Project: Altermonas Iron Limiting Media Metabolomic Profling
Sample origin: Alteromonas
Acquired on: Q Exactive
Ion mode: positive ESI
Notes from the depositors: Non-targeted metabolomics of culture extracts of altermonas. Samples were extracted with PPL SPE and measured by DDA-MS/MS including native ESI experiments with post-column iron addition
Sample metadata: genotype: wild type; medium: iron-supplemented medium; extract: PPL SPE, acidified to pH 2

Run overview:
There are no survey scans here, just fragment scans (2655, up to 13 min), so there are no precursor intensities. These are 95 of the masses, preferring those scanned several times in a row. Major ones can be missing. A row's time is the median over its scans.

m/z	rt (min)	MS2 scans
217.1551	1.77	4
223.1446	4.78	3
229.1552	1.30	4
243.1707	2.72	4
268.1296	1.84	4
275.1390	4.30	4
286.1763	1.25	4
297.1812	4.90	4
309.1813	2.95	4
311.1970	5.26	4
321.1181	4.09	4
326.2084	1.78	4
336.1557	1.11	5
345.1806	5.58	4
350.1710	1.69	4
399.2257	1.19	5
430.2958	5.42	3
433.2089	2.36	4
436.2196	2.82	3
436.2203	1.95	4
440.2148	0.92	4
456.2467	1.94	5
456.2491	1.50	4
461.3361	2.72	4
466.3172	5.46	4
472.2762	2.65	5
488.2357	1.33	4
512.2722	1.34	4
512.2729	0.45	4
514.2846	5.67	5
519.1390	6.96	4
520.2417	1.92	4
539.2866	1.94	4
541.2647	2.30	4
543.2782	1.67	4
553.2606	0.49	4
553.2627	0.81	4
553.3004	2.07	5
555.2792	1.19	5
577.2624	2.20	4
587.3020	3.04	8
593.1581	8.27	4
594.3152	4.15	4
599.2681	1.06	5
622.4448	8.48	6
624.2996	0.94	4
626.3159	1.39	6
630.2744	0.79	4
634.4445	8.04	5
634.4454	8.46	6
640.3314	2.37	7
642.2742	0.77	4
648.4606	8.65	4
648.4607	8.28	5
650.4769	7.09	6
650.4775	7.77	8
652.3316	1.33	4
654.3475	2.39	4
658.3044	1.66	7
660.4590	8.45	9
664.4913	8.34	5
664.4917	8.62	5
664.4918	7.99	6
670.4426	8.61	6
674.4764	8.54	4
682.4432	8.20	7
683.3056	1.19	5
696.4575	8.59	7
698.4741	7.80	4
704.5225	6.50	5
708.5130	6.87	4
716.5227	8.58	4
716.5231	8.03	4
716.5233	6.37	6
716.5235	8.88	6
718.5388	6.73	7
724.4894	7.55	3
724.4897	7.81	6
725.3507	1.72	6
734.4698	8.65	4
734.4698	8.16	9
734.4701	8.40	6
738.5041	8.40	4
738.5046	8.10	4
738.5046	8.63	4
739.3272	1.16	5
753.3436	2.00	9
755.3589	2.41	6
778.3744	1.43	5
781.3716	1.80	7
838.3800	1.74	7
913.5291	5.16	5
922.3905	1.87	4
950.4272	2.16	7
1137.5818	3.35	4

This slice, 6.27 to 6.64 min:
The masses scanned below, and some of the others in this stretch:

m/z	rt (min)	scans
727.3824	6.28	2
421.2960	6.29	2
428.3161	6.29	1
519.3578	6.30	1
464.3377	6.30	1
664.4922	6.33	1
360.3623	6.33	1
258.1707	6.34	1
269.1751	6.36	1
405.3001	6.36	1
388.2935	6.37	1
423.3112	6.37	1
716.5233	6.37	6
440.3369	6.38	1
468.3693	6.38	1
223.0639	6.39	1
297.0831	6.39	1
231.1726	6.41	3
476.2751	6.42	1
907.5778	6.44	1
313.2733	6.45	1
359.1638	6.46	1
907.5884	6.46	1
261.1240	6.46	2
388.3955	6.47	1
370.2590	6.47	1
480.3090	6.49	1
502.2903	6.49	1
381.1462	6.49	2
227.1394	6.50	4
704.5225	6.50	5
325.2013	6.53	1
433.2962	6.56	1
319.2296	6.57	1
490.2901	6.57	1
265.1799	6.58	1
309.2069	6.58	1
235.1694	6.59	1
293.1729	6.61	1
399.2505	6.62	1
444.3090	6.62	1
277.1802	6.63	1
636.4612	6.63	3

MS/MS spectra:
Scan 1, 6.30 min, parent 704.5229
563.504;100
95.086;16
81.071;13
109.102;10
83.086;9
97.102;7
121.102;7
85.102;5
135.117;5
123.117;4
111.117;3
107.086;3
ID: Fragments are those of a phosphatidylethanolamine. Mass fits PE 33:1, C38H74NO8P, as [M+H]+.
Fragment ions: 81.071 C6H9+ | 83.086 C6H11+ | 85.102 C6H13+ | 95.086 C7H11+ | 97.102 C7H13+ | 109.102 C8H13+ | 121.102 C9H13+ | 123.117 C9H15+ | 135.117 C10H15+ | 563.504 C36H67O4+

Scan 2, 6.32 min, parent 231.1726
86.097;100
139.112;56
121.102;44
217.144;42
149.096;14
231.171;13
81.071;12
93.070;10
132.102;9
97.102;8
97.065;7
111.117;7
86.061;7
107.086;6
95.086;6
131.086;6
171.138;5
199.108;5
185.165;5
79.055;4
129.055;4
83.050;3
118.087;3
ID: C11H23N2O3+; most likely C11H22N2O3 as [M+H]+. No structure assigned. Estimated probability 0.85. Likely class: Carboxylic acids and derivatives.
Fragment ions: 79.055 C6H7+ | 81.071 C6H9+ | 86.061 C4H8NO+ | 86.097 C5H12N+ | 93.070 C7H9+ | 95.086 C7H11+ | 97.065 C6H9O+ | 97.102 C7H13+ | 107.086 C8H11+ | 111.117 C8H15+ | 121.102 C9H13+ | 131.086 C10H11+ | 132.102 C6H14NO2+ | 139.112 C9H15O+ | 149.096 C10H13O+ | 171.138 C10H19O2+ | 185.165 C10H21N2O+ | 231.171 precursor

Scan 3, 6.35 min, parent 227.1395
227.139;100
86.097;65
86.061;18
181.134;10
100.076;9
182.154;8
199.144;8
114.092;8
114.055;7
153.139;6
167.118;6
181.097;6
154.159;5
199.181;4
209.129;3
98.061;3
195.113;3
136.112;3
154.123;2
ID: The ion is C11H19N2O3+. Estimated probability 1.00. Likely class: Carboxylic acids and derivatives.
Fragment ions: 86.061 C4H8NO+ | 86.097 C5H12N+ | 98.061 C5H8NO+ | 100.076 C5H10NO+ | 114.055 C5H8NO2+ | 114.092 C6H12NO+ | 153.139 C9H17N2+ | 167.118 C9H15N2O+ | 181.097 C9H13N2O2+ | 181.134 C10H17N2O+ | 195.113 C10H15N2O2+ | 199.144 C10H19N2O2+ | 209.129 C11H17N2O2+ | 227.139 precursor

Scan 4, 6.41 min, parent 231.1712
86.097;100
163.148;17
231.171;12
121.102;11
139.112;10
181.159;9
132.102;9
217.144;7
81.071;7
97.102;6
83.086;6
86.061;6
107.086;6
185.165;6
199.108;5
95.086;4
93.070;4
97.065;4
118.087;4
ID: C11H23N2O3+; most likely C11H22N2O3 as [M+H]+. No structure assigned. Estimated probability 0.91. Likely class: Carboxylic acids and derivatives.
Fragment ions: 81.071 C6H9+ | 83.086 C6H11+ | 86.061 C4H8NO+ | 86.097 C5H12N+ | 93.070 C7H9+ | 95.086 C7H11+ | 97.102 C7H13+ | 107.086 C8H11+ | 121.102 C9H13+ | 132.102 C6H14NO2+ | 139.112 C9H15O+ | 185.165 C10H21N2O+ | 231.171 precursor

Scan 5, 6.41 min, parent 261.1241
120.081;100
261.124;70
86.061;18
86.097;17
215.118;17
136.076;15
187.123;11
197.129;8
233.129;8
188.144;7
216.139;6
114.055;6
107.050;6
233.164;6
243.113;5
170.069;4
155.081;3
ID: C14H17N2O3+; most likely C14H16N2O3 as [M+H]+. No structure assigned. Estimated probability 0.96. Likely class: Carboxylic acids and derivatives.
Chance of each structure for C14H16N2O3 [M+H]+: cyclo(Phe-4-Hyp), O=C1C(Cc2ccccc2)N=C(O)C2CC(O)CN12: 0.26 | cyclo(-L-Phe-D-6-Hyp), O=C1C(Cc2ccccc2)N=C(O)C2(O)CCCN12: 0.10 | 3S-hydroxylcyclo(S-Pro-S-Phe), O=C1NC(Cc2ccccc2)C(=O)N2C(O)CCC12: 0.04 | none of these: 0.60
Fragment ions: 86.061 C4H8NO+ | 86.097 C5H12N+ | 107.050 C7H7O+ | 114.055 C5H8NO2+ | 120.081 C8H10N+ | 136.076 C8H10NO+ | 187.123 C12H15N2+ | 215.118 C13H15N2O+ | 233.129 C13H17N2O2+ | 243.113 C14H15N2O2+ | 261.124 precursor

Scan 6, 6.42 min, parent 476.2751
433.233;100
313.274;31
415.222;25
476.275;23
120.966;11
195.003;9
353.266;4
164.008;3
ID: LPE 16:0, C21H44NO7P, [M+Na]+ (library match). The spectrum gives chain length, not branching or attachment site. (lysophosphatidylethanolamine).
Fragment ions: 164.008 C2H8NNaO4P+ | 195.003 C3H9NaO6P+ | 313.274 C19H37O3+ | 353.266 C19H38NaO4+ | 415.222 C19H37NaO6P+ | 433.233 C19H39NaO7P+ | 476.275 precursor

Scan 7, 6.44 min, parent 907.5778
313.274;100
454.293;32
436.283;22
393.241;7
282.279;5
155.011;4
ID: Elutes with scan 6, and together they fit one molecule, C21H44NO7P, as [M+Na]+ there and [2M+H]+ here. That would make the ion C42H89N2O14P2+.
Fragment ions: 155.011 C3H8O5P+ | 282.279 C18H36NO+ | 313.274 C19H37O3+ | 436.283 C21H43NO6P+ | 454.293 C21H45NO7P+

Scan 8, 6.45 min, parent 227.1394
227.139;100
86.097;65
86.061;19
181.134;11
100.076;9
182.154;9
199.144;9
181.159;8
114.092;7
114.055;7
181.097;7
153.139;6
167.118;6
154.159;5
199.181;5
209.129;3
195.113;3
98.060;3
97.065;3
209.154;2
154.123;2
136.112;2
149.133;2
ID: C11H19N2O3+; most likely C11H18N2O3 as [M+H]+. No structure assigned. Estimated probability 0.83. Likely class: Carboxylic acids and derivatives.
Chance of each structure for C11H18N2O3 [M+H]+: cyclo(L-Leu-L-4-Hyp), CC(C)CC1NC(=O)C2CC(O)CN2C1=O: 0.15 | CC(C)CC1NC(=O)C2C(O)CCN2C1=O: 0.11 | CCC(C)C1NC(=O)C2CC(O)CN2C1=O: 0.06 | CCC(C)C1NC(=O)C2C(O)CCN2C1=O: 0.04 | CC(C)CC1N=C(O)C2CCC(O)N2C1=O: 0.03 | none of these: 0.61
Fragment ions: 86.061 C4H8NO+ | 86.097 C5H12N+ | 97.065 C6H9O+ | 98.060 C5H8NO+ | 100.076 C5H10NO+ | 114.055 C5H8NO2+ | 114.092 C6H12NO+ | 153.139 C9H17N2+ | 167.118 C9H15N2O+ | 181.097 C9H13N2O2+ | 181.134 C10H17N2O+ | 195.113 C10H15N2O2+ | 199.144 C10H19N2O2+ | 209.129 C11H17N2O2+ | 227.139 precursor

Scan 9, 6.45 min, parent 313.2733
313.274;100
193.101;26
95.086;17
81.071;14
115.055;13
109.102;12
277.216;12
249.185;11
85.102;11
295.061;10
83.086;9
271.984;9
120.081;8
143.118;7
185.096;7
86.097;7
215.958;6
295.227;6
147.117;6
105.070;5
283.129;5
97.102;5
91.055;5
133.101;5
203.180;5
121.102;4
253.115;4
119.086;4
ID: Small ions: 109.102 C8H13+, 105.070 C8H9+, 97.102 C7H13+, 95.086 C7H11+, 91.055 C7H7+, 86.097 C5H12N+, 85.102 C6H13+, 83.086 C6H11+, 81.071 C6H9+. No confident formula. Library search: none.

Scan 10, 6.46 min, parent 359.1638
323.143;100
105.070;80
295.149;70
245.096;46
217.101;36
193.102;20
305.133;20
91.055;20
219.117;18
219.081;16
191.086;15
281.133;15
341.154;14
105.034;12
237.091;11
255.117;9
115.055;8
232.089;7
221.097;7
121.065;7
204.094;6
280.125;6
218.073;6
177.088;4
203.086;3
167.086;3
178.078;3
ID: C24H23O3+; most likely C24H22O3 as [M+H]+. No structure assigned. Estimated probability 0.96.
Fragment ions: 91.055 C7H7+ | 105.034 C7H5O+ | 105.070 C8H9+ | 115.055 C9H7+ | 121.065 C8H9O+ | 191.086 C15H11+ | 193.102 C15H13+ | 217.101 C17H13+ | 219.081 C16H11O+ | 219.117 C17H15+ | 221.097 C16H13O+ | 237.091 C16H13O2+ | 245.096 C18H13O+ | 255.117 C20H15+ | 281.133 C22H17+ | 295.149 C23H19+ | 305.133 C24H17+ | 323.143 C24H19O+ | 341.154 C24H21O2+

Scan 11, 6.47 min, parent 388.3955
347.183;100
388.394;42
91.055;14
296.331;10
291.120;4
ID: Best ion formula, uncertain: C27H50N+. Some main peaks are unassigned, so the spectrum may be mixed.

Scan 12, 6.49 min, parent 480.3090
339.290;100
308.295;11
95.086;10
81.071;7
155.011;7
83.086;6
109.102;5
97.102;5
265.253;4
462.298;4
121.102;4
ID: Lipid: LPE 18:1 (C23H46NO7P, [M+H]+). Double-bond position and branching are not determined.
Fragment ions: 81.071 C6H9+ | 83.086 C6H11+ | 95.086 C7H11+ | 97.102 C7H13+ | 109.102 C8H13+ | 155.011 C3H8O5P+ | 308.295 C20H38NO+ | 339.290 C21H39O3+

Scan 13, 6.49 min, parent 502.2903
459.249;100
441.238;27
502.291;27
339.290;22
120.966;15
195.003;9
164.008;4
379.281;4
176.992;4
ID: Elutes with scan 12, and together they fit one molecule, C23H46NO7P, as [M+H]+ there and [M+Na]+ here. LPE 18:1, C23H46NO7P, [M+Na]+ (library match). Double-bond position and branching are not determined. Belongs to lysophosphatidylethanolamine.
Fragment ions: 164.008 C2H8NNaO4P+ | 176.992 C3H7NaO5P+ | 195.003 C3H9NaO6P+ | 339.290 C21H39O3+ | 379.281 C21H40NaO4+ | 441.238 C21H39NaO6P+ | 459.249 C21H41NaO7P+ | 502.291 precursor

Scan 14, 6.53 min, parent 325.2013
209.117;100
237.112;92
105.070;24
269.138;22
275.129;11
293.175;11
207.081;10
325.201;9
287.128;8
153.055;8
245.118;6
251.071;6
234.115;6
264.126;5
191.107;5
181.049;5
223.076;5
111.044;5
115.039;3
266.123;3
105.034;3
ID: C18H29O5+; most likely C18H28O5 as [M+H]+. No structure assigned. Estimated probability 0.80.
Fragment ions: 105.070 C8H9+ | 111.044 C6H7O2+ | 153.055 C8H9O3+ | 181.049 C9H9O4+ | 191.107 C12H15O2+ | 209.117 C12H17O3+ | 237.112 C13H17O4+ | 245.118 C15H17O3+ | 269.138 C14H21O5+ | 293.175 C17H25O4+ | 325.201 precursor

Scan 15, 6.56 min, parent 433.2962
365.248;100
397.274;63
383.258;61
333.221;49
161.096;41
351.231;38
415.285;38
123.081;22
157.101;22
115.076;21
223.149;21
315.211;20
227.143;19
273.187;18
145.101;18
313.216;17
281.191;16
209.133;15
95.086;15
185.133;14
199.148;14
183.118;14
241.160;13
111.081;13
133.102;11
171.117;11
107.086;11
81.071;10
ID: Best ion formula, uncertain: C26H41O5+. Estimated probability 0.82.
Fragment ions: 81.071 C6H9+ | 95.086 C7H11+ | 107.086 C8H11+ | 111.081 C7H11O+ | 115.076 C6H11O2+ | 123.081 C8H11O+ | 133.102 C10H13+ | 145.101 C11H13+ | 157.101 C12H13+ | 161.096 C11H13O+ | 171.117 C13H15+ | 183.118 C14H15+ | 185.133 C14H17+ | 199.148 C15H19+ | 209.133 C16H17+ | 223.149 C17H19+ | 227.143 C16H19O+ | 241.160 C17H21O+ | 313.216 C21H29O2+ | 315.211 C24H27+ | 333.221 C24H29O+ | 351.231 C24H31O2+ | 365.248 C25H33O2+ | 383.258 C25H35O3+ | 397.274 C26H37O3+ | 415.285 C26H39O4+

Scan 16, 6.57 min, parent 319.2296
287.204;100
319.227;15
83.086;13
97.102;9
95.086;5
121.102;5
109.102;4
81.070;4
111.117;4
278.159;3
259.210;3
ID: Best ion formula, uncertain: C20H31O3+. Some main peaks are unassigned, so the spectrum may be mixed.

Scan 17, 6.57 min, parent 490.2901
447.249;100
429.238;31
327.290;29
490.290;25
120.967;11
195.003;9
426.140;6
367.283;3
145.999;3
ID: A weak lead: LPE 17:0, C22H46NO7P, [M+Na]+. Estimated probability 0.96.
Fragment ions: 195.003 C3H9NaO6P+ | 327.290 C20H39O3+ | 429.238 C20H39NaO6P+ | 447.249 C20H41NaO7P+ | 490.290 precursor

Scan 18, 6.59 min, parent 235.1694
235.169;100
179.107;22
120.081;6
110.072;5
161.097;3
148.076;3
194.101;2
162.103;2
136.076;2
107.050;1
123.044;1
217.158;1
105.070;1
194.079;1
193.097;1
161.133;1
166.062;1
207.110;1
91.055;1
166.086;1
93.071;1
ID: Neutral losses: C4H8 to 179.107. Ranked ion formulas (unconfirmed): C15H23O2+, score 0.76. Under C15H23O2+: fragment formulas: 179.107 C11H15O2+, 161.133 C12H17+, 161.097 C11H13O+, 123.044 C7H7O2+, 107.050 C7H7O+, 105.070 C8H9+. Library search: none.

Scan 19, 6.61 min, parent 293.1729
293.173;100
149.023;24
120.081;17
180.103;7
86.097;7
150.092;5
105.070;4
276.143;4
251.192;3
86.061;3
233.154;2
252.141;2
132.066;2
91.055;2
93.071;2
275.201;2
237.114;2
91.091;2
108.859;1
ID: Small ions: 132.066 C5H10NO3+, 120.081 C8H10N+, 91.055 C7H7+, 86.097 C5H12N+. No confident formula. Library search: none.

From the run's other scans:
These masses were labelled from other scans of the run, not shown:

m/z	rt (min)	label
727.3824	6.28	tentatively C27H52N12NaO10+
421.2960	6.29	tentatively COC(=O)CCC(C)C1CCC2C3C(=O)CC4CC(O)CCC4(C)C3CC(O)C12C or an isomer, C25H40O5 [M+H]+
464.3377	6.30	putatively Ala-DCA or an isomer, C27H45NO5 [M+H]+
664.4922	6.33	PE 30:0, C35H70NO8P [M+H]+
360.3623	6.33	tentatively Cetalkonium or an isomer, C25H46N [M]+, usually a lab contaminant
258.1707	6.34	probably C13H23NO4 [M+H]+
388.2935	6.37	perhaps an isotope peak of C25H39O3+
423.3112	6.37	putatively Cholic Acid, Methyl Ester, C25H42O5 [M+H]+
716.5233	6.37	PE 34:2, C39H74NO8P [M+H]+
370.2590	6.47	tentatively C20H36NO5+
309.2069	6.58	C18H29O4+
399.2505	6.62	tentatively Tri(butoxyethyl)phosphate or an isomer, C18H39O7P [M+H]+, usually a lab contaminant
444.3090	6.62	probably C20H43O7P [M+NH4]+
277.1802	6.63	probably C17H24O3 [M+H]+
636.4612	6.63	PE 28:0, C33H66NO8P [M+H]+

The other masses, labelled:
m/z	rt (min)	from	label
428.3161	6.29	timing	probably [M+H-2H2O]+ of the molecule that gives 464.3377 (putatively Ala-DCA or an isomer)
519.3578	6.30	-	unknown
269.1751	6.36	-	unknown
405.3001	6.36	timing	probably [M+H-H2O]+ of the molecule that gives 423.3112 (putatively Cholic Acid, Methyl Ester)
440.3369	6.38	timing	probably [M+NH4]+ of the molecule that gives 423.3112 (putatively Cholic Acid, Methyl Ester)
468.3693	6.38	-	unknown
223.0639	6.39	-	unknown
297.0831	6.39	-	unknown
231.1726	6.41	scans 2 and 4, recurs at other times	probably C11H22N2O3 [M+H]+ (perhaps background, or a peak's tail)
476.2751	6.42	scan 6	putatively LPE 16:0, C21H44NO7P [M+Na]+
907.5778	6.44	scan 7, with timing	probably [2M+H]+ of the molecule that gives 476.2751 (putatively LPE 16:0)
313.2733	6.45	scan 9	unknown
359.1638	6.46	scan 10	probably C24H22O3 [M+H]+
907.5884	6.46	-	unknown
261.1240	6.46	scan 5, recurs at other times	probably C14H16N2O3 [M+H]+ (perhaps background, or a peak's tail)
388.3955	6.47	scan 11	tentatively C27H50N+ (the spectrum may be mixed)
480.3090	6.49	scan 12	LPE 18:1, C23H46NO7P [M+H]+
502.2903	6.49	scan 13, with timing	probably [M+Na]+ of the molecule that gives 480.3090 (LPE 18:1)
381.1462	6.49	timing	probably [M+Na]+ of the molecule that gives 359.1638 (C24H22O3)
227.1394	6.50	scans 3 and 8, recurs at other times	probably C11H18N2O3 [M+H]+ (perhaps background, or a peak's tail)
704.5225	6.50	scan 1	PE 33:1, C38H74NO8P [M+H]+
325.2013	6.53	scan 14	probably C18H28O5 [M+H]+
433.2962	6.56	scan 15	tentatively C26H41O5+
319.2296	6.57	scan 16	tentatively C20H31O3+ (the spectrum may be mixed)
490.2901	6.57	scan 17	tentatively LPE 17:0, C22H46NO7P [M+Na]+
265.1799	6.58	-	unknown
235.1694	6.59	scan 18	unknown
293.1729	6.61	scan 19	unknown

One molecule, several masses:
- At 6.30 min, 2 masses probably come from one molecule, putatively Ala-DCA or an isomer (C27H45NO5): 464.3377 [M+H]+ and 428.3161 [M+H-2H2O]+.
- At 6.37 min, 3 masses probably come from one molecule, putatively Cholic Acid, Methyl Ester (C25H42O5): 423.3112 [M+H]+, 440.3369 [M+NH4]+ and 405.3001 [M+H-H2O]+.
- At 6.42 min, 2 masses probably come from one molecule, putatively LPE 16:0 (C21H44NO7P): 476.2751 [M+Na]+ and 907.5778 [2M+H]+.
- At 6.46 min, 2 masses probably come from one molecule, C24H22O3: 359.1638 [M+H]+ and 381.1462 [M+Na]+.
- At 6.49 min, 2 masses probably come from one molecule, LPE 18:1 (C23H46NO7P): 480.3090 [M+H]+ and 502.2903 [M+Na]+.